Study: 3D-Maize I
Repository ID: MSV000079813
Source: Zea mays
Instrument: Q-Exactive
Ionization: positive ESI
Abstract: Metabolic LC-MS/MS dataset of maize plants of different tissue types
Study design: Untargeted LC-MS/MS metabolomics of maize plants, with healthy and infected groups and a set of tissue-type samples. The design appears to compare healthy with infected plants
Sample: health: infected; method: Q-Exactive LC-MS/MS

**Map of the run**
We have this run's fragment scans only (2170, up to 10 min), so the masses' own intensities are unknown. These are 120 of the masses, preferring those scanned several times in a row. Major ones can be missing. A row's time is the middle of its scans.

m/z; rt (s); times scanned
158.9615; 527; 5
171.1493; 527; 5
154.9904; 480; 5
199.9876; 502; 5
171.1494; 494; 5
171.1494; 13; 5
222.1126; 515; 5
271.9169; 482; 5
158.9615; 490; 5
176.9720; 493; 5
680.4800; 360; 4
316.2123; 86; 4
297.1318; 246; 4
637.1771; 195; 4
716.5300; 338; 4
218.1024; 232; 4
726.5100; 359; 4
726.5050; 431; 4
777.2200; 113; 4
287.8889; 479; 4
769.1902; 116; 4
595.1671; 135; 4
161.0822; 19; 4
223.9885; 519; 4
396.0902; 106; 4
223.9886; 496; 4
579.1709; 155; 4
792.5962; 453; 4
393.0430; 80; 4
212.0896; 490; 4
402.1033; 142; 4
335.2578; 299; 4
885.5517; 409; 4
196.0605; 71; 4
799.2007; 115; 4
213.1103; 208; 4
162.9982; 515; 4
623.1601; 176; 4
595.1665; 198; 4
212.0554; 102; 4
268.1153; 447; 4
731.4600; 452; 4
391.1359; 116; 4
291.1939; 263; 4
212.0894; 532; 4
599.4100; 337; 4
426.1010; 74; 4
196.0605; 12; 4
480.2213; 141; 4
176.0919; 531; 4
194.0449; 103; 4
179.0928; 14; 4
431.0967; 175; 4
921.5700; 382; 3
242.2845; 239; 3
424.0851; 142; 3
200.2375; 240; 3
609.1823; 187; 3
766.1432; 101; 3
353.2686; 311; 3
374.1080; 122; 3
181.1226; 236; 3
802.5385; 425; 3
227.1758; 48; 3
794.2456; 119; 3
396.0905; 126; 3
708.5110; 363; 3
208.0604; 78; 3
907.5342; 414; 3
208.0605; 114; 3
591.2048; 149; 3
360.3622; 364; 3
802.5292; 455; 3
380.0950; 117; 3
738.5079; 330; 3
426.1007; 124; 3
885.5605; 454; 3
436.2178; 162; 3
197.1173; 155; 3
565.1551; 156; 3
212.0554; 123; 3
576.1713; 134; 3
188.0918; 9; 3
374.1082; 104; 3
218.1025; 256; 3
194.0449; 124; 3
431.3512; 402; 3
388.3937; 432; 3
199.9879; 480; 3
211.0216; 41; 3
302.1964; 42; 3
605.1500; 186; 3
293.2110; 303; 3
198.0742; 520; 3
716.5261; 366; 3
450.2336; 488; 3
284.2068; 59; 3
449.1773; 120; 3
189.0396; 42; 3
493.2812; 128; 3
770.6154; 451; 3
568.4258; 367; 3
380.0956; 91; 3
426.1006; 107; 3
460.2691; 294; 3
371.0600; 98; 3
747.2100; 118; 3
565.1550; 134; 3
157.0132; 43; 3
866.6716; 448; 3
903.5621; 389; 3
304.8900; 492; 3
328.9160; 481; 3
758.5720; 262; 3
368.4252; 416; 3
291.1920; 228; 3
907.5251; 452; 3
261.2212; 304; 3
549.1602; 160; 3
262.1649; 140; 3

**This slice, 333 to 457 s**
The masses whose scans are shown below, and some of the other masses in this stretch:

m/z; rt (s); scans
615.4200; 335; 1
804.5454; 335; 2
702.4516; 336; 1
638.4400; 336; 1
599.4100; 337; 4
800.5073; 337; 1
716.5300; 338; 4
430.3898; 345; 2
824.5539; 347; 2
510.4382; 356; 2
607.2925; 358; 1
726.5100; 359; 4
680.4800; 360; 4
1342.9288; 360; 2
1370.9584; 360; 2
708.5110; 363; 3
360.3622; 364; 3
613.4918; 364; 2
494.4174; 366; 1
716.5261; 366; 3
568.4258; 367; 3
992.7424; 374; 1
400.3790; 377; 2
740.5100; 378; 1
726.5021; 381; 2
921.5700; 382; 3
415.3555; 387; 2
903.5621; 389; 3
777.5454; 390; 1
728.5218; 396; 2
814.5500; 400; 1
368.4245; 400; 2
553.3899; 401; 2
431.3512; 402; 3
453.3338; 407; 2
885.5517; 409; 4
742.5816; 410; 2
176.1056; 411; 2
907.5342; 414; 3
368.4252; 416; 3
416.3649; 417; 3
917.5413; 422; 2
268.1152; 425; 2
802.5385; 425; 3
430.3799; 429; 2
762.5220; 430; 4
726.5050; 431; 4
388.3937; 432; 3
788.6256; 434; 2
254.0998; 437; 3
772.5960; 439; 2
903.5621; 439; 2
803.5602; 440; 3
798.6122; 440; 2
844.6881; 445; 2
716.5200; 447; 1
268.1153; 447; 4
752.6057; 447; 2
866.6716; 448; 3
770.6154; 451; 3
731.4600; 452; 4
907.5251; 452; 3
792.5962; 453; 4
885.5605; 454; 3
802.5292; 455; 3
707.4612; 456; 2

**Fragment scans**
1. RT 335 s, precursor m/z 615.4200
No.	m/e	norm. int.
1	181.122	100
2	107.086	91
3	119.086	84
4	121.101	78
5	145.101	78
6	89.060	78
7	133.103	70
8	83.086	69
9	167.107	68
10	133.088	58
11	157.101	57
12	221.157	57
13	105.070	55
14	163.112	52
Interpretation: Small ions: 157.101 C12H13+, 145.101 C11H13+, 121.101 C9H13+, 119.086 C9H11+, 107.086 C8H11+, 105.070 C8H9+, 89.060 C4H9O2+, 83.086 C6H11+.

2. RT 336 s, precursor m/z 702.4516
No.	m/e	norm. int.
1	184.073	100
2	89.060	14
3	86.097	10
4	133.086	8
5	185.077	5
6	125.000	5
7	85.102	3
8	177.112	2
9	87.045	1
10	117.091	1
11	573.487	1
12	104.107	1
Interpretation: Small ions: 89.060 C4H9O2+, 86.097 C5H12N+.

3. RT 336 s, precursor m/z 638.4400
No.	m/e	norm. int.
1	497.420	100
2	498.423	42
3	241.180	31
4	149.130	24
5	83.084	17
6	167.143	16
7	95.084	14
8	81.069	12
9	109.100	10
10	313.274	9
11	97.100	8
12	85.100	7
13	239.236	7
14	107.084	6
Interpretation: Composition C32H65NO9P+; not identified further. Likely class: Glycerophospholipids. This scan alone may not settle the call.
Fragment ions: 167.143 C11H19O+; 239.236 C16H31O+; 241.180 C14H25O3+; 313.274 C19H37O3+; 497.420 C30H57O5+

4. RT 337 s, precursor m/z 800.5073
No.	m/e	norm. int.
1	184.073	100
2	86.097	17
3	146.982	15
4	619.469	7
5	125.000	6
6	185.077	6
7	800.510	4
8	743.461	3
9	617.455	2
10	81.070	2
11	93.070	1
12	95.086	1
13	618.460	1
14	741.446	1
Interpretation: Composition C42H75NO11P+; not identified further. This scan alone may not settle the call.
Fragment ions: 86.097 C5H12N+; 125.000 C2H6O4P+; 184.073 C5H15NO4P+; 619.469 C34H68O7P+; 800.510 precursor

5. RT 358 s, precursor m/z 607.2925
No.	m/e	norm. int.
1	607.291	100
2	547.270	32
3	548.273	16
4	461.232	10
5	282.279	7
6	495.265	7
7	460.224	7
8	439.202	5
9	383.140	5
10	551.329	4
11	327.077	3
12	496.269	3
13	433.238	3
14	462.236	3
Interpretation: Tentative composition C36H39N4O5+.
Fragment ions: 327.077 C20H11N2O3+; 383.140 C24H19N2O3+; 439.202 C28H27N2O3+; 460.224 C27H30N3O4+; 495.265 C32H35N2O3+; 547.270 C34H35N4O3+ (C2H4O2 lost); 607.291 precursor

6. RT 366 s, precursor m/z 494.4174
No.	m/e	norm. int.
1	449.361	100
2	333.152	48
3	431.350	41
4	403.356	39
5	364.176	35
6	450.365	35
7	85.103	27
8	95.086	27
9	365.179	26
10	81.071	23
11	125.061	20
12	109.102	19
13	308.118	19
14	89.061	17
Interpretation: Neutral losses: C2H7N to 449.361, C3H9NO2 to 403.356. Small ions: 109.102 C8H13+, 95.086 C7H11+, 81.071 C6H9+.

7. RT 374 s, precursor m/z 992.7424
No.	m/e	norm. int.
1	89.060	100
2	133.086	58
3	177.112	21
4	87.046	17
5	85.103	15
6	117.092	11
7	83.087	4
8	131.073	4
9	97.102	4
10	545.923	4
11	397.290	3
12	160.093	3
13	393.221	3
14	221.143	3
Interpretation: [M+NH4]+ of C50H102O17; a weak lead is CCCCCCCCCCCCCCCCCCOCCOCCOCCOCCOCCOCCOCCOCCOCCOCCOCCOCCOCCOCCOCCOCCO or something close to it.
Fragment ions: 83.087 C6H11+; 89.060 C4H9O2+; 133.086 C6H13O3+; 177.112 C8H17O4+

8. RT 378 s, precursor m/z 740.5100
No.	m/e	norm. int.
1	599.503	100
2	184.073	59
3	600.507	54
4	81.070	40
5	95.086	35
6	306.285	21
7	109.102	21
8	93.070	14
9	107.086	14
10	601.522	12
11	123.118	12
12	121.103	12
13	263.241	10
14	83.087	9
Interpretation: Small ions: 109.102 C8H13+, 107.086 C8H11+, 95.086 C7H11+, 93.070 C7H9+, 81.070 C6H9+.

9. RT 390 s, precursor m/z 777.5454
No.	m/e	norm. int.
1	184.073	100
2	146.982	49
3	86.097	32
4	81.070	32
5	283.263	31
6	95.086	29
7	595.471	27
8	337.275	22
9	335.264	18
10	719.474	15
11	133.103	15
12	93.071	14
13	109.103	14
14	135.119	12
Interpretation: Small ions: 95.086 C7H11+, 86.097 C5H12N+, 81.070 C6H9+.

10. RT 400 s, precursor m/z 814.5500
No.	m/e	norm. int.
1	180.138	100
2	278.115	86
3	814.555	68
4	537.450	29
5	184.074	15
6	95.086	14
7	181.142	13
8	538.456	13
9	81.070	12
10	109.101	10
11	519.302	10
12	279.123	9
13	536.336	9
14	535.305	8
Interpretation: Small ions: 109.101 C8H13+, 95.086 C7H11+, 81.070 C6H9+.

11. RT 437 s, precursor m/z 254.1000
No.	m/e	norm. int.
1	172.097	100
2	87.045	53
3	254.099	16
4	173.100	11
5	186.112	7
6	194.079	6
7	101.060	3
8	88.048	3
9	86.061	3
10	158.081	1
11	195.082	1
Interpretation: [M+Na]+ of C10H17NO5; best candidate, uncertain: 2-[acetyl(2-acetyloxyethyl)amino]ethyl acetate, CC(=O)OCCN(CCOC(C)=O)C(C)=O. Likely class: Carboxylic acids and derivatives.
Possible structures for C10H17NO5 [M+Na]+ (probability): 65% 2-[acetyl(2-acetyloxyethyl)amino]ethyl acetate, CC(=O)OCCN(CCOC(C)=O)C(C)=O; 35% not listed
Fragment ions: 87.045 C4H7O2+; 172.097 C8H14NO3+ (C2H3NaO2 lost); 186.112 C9H16NO3+ (CHNaO2 lost); 194.079 C8H13NNaO3+ (C2H4O2 lost); 254.099 precursor

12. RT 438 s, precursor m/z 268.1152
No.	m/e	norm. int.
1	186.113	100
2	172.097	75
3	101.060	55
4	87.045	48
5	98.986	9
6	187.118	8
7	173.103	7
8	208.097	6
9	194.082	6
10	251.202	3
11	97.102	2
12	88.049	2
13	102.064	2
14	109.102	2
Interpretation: Ion C11H19NNaO5+, likely [M+Na]+ of C11H19NO5; structure open. Likely class: Carboxylic acids and derivatives. This ion alone may not settle the call.
Fragment ions: 87.045 C4H7O2+; 101.060 C5H9O2+; 172.097 C8H14NO3+ (C3H5NaO2 lost); 186.113 C9H16NO3+ (C2H3NaO2 lost); 194.082 C10H12NO3+; 208.097 C11H14NO3+

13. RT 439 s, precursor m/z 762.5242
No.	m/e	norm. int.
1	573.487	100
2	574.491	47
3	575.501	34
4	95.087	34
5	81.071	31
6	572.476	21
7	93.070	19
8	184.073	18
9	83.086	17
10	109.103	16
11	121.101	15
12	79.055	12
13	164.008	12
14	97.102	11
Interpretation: Tentative composition C38H78NNaO10P+. This ion alone may not settle the call.
Fragment ions: 79.055 C6H7+; 81.071 C6H9+; 83.086 C6H11+; 93.070 C7H9+; 97.102 C7H13+; 121.101 C9H13+; 164.008 C2H8NNaO4P+; 575.501 C35H68NaO4+

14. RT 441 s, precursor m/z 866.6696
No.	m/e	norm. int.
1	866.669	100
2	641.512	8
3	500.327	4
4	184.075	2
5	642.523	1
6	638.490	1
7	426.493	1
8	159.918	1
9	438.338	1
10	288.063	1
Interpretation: Tentative composition C48H93NNaO10+. This scan alone may not settle the call.

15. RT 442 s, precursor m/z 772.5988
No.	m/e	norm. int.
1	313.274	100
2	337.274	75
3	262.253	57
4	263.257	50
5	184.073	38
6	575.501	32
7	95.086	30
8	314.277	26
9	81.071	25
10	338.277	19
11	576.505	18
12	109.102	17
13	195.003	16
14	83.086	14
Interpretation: Small ions: 109.102 C8H13+, 95.086 C7H11+, 83.086 C6H11+, 81.071 C6H9+.

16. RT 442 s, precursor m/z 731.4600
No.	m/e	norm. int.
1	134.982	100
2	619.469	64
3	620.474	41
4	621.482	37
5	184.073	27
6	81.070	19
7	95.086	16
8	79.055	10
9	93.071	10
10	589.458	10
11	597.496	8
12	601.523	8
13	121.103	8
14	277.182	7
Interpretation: Small ions: 95.086 C7H11+, 81.070 C6H9+.

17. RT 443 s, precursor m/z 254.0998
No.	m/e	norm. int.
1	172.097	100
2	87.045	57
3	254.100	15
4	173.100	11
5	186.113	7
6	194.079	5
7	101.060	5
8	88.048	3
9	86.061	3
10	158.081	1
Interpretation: [M+Na]+ of C10H17NO5; best candidate, uncertain: 2-[acetyl(2-acetyloxyethyl)amino]ethyl acetate, CC(=O)OCCN(CCOC(C)=O)C(C)=O. Likely class: Carboxylic acids and derivatives.
Possible structures for C10H17NO5 [M+Na]+ (probability): 65% 2-[acetyl(2-acetyloxyethyl)amino]ethyl acetate, CC(=O)OCCN(CCOC(C)=O)C(C)=O; 35% not listed
Fragment ions: 87.045 C4H7O2+; 101.060 C5H9O2+; 172.097 C8H14NO3+ (C2H3NaO2 lost); 186.113 C9H16NO3+ (CHNaO2 lost); 194.079 C8H13NNaO3+ (C2H4O2 lost); 254.100 precursor

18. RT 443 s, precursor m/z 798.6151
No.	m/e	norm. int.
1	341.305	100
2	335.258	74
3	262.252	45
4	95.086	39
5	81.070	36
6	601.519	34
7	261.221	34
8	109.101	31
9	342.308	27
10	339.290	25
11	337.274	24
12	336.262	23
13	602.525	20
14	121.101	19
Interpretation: Small ions: 121.101 C9H13+, 109.101 C8H13+, 95.086 C7H11+, 81.070 C6H9+.

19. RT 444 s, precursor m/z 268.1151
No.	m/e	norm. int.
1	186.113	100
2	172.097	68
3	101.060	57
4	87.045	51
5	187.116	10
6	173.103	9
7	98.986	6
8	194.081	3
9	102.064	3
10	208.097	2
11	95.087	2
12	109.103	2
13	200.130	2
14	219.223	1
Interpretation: Ion C11H19NNaO5+, likely [M+Na]+ of C11H19NO5; structure open. This ion alone may not settle the call.
Fragment ions: 87.045 C4H7O2+; 101.060 C5H9O2+; 172.097 C8H14NO3+ (C3H5NaO2 lost); 186.113 C9H16NO3+ (C2H3NaO2 lost)

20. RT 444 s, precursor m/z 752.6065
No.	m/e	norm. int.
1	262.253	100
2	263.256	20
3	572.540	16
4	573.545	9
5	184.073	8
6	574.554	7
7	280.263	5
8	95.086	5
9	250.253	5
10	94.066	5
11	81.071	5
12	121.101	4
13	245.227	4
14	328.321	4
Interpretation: Tentatively the lipid HexCer 38:3;O2 (C44H81NO8, [M+H]+).
Fragment ions: 81.071 C6H9+; 94.066 C6H8N+; 95.086 C7H11+; 121.101 C9H13+; 245.227 C18H29+; 250.253 C17H32N+; 262.253 C18H32N+; 280.263 C18H34NO+; 572.540 C38H70NO2+; 573.545 C35H73O5+

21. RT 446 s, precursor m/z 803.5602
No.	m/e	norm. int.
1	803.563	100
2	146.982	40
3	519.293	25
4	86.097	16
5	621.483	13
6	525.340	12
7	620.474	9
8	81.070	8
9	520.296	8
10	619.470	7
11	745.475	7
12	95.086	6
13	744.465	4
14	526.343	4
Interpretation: Small ions: 95.086 C7H11+, 86.097 C5H12N+, 81.070 C6H9+.

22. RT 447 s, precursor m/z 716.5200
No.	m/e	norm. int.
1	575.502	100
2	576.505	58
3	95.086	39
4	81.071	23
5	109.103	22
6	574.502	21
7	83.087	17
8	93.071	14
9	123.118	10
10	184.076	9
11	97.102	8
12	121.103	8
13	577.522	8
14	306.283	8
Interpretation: Tentative composition C39H75NO8P+. This scan alone may not settle the call.
Fragment ions: 95.086 C7H11+; 97.102 C7H13+; 123.118 C9H15+; 184.076 C12H10NO+; 575.502 C37H67O4+; 577.522 C37H69O4+

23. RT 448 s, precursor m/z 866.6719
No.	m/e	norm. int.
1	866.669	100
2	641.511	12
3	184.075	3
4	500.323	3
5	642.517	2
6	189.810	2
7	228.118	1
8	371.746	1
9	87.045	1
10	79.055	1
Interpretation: Tentative composition C48H93NNaO10+. This scan alone may not settle the call.

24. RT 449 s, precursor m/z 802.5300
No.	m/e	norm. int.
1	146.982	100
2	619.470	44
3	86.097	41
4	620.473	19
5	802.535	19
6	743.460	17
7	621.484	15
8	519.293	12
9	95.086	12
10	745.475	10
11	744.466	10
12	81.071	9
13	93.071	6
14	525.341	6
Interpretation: Neutral losses: C3H9N to 743.460. Small ions: 95.086 C7H11+, 86.097 C5H12N+, 81.071 C6H9+.

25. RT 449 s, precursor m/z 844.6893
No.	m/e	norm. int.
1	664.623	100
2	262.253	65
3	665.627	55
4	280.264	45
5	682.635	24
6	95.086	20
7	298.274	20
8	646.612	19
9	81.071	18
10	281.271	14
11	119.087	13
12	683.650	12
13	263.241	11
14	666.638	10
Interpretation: Tentatively the lipid HexCer 42:1;O4 (C48H93NO10, [M+H]+).
Fragment ions: 81.071 C6H9+; 95.086 C7H11+; 262.253 C18H32N+; 280.264 C18H34NO+; 298.274 C18H36NO2+; 646.612 C42H80NO3+; 664.623 C42H82NO4+; 665.627 C46H81O2+; 682.635 C42H84NO5+

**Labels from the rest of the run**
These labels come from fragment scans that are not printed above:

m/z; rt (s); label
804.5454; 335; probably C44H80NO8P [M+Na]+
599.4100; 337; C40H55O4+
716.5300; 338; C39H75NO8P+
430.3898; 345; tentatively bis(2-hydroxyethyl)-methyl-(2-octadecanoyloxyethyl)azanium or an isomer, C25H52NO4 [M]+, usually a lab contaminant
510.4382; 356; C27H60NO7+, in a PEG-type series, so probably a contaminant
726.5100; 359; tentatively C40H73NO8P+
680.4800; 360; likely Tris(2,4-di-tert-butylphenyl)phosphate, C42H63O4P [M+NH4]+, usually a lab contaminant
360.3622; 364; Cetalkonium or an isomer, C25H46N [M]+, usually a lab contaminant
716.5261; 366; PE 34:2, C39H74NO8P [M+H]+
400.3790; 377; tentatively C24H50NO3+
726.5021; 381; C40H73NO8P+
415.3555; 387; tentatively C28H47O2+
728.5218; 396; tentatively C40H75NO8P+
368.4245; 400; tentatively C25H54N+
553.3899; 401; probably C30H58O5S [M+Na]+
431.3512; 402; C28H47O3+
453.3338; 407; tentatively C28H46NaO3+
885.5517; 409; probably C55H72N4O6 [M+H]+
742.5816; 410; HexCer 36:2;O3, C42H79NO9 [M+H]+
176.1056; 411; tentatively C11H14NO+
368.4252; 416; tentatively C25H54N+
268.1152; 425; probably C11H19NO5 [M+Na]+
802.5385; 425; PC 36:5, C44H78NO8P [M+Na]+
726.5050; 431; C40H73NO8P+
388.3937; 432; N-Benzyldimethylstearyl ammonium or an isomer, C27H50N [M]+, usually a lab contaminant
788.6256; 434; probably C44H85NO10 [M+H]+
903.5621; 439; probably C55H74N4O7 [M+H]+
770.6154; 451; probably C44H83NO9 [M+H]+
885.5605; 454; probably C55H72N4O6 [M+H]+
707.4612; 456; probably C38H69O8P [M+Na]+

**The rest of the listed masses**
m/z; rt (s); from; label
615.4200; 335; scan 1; unlabelled
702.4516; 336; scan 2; unlabelled
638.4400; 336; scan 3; probably C32H65NO9P+
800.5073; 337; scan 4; probably C42H75NO11P+
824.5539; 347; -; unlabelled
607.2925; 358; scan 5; tentatively C36H39N4O5+
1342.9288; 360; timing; probably [2M+NH4]+ of the molecule that gives 680.4800 (likely Tris(2,4-di-tert-butylphenyl)phosphate), usually a lab contaminant
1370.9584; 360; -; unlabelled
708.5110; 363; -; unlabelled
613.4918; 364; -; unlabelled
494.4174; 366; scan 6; unlabelled
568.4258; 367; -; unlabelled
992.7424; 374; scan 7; tentatively CCCCCCCCCCCCCCCCCCOCCOCCOCCOCCOCCOCCOCCOCCOCCOCCOCCOCCOCCOCCOCCOCCO or an isomer, C50H102O17 [M+NH4]+, usually a lab contaminant
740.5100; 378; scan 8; unlabelled
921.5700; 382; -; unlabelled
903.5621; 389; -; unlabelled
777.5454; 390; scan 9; unlabelled
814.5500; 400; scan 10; unlabelled
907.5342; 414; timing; probably [M+Na]+ of the molecule that gives 885.5517 (C55H72N4O6)
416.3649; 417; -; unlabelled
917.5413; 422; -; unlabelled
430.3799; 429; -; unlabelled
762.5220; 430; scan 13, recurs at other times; tentatively C38H78NNaO10P+ (perhaps background, or a peak's tail)
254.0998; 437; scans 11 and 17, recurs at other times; tentatively 2-[acetyl(2-acetyloxyethyl)amino]ethyl acetate, C10H17NO5 [M+Na]+, usually a lab contaminant (perhaps background, or a peak's tail)
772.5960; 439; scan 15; unlabelled
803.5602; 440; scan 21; unlabelled
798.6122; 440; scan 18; unlabelled
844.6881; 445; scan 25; tentatively HexCer 42:1;O4, C48H93NO10 [M+H]+
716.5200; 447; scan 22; tentatively C39H75NO8P+
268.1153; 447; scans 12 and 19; probably C11H19NO5 [M+Na]+
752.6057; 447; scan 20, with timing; tentatively HexCer 38:3;O2, C44H81NO8 [M+H]+, though it may just be [M+H-H2O]+ of the molecule that gives 770.6154 (C44H83NO9)
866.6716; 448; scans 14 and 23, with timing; probably [M+Na]+ of the molecule that gives 844.6881 (tentatively HexCer 42:1;O4)
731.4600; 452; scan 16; unlabelled
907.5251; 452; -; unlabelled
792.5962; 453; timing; probably [M+Na]+ of the molecule that gives 770.6154 (C44H83NO9)
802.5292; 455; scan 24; unlabelled

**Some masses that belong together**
- At 360 s, 2 masses probably come from one molecule, likely Tris(2,4-di-tert-butylphenyl)phosphate (C42H63O4P), usually a lab contaminant: 680.4800 [M+NH4]+ and 1342.9288 [2M+NH4]+.
- At 409 s, 2 masses probably come from one molecule, C55H72N4O6: 885.5517 [M+H]+ and 907.5342 [M+Na]+.
- At 445 s, 2 masses probably come from one molecule, tentatively HexCer 42:1;O4 (C48H93NO10): 844.6881 [M+H]+ and 866.6716 [M+Na]+.
- At 451 s, 2 masses probably come from one molecule, C44H83NO9: 770.6154 [M+H]+ and 792.5962 [M+Na]+.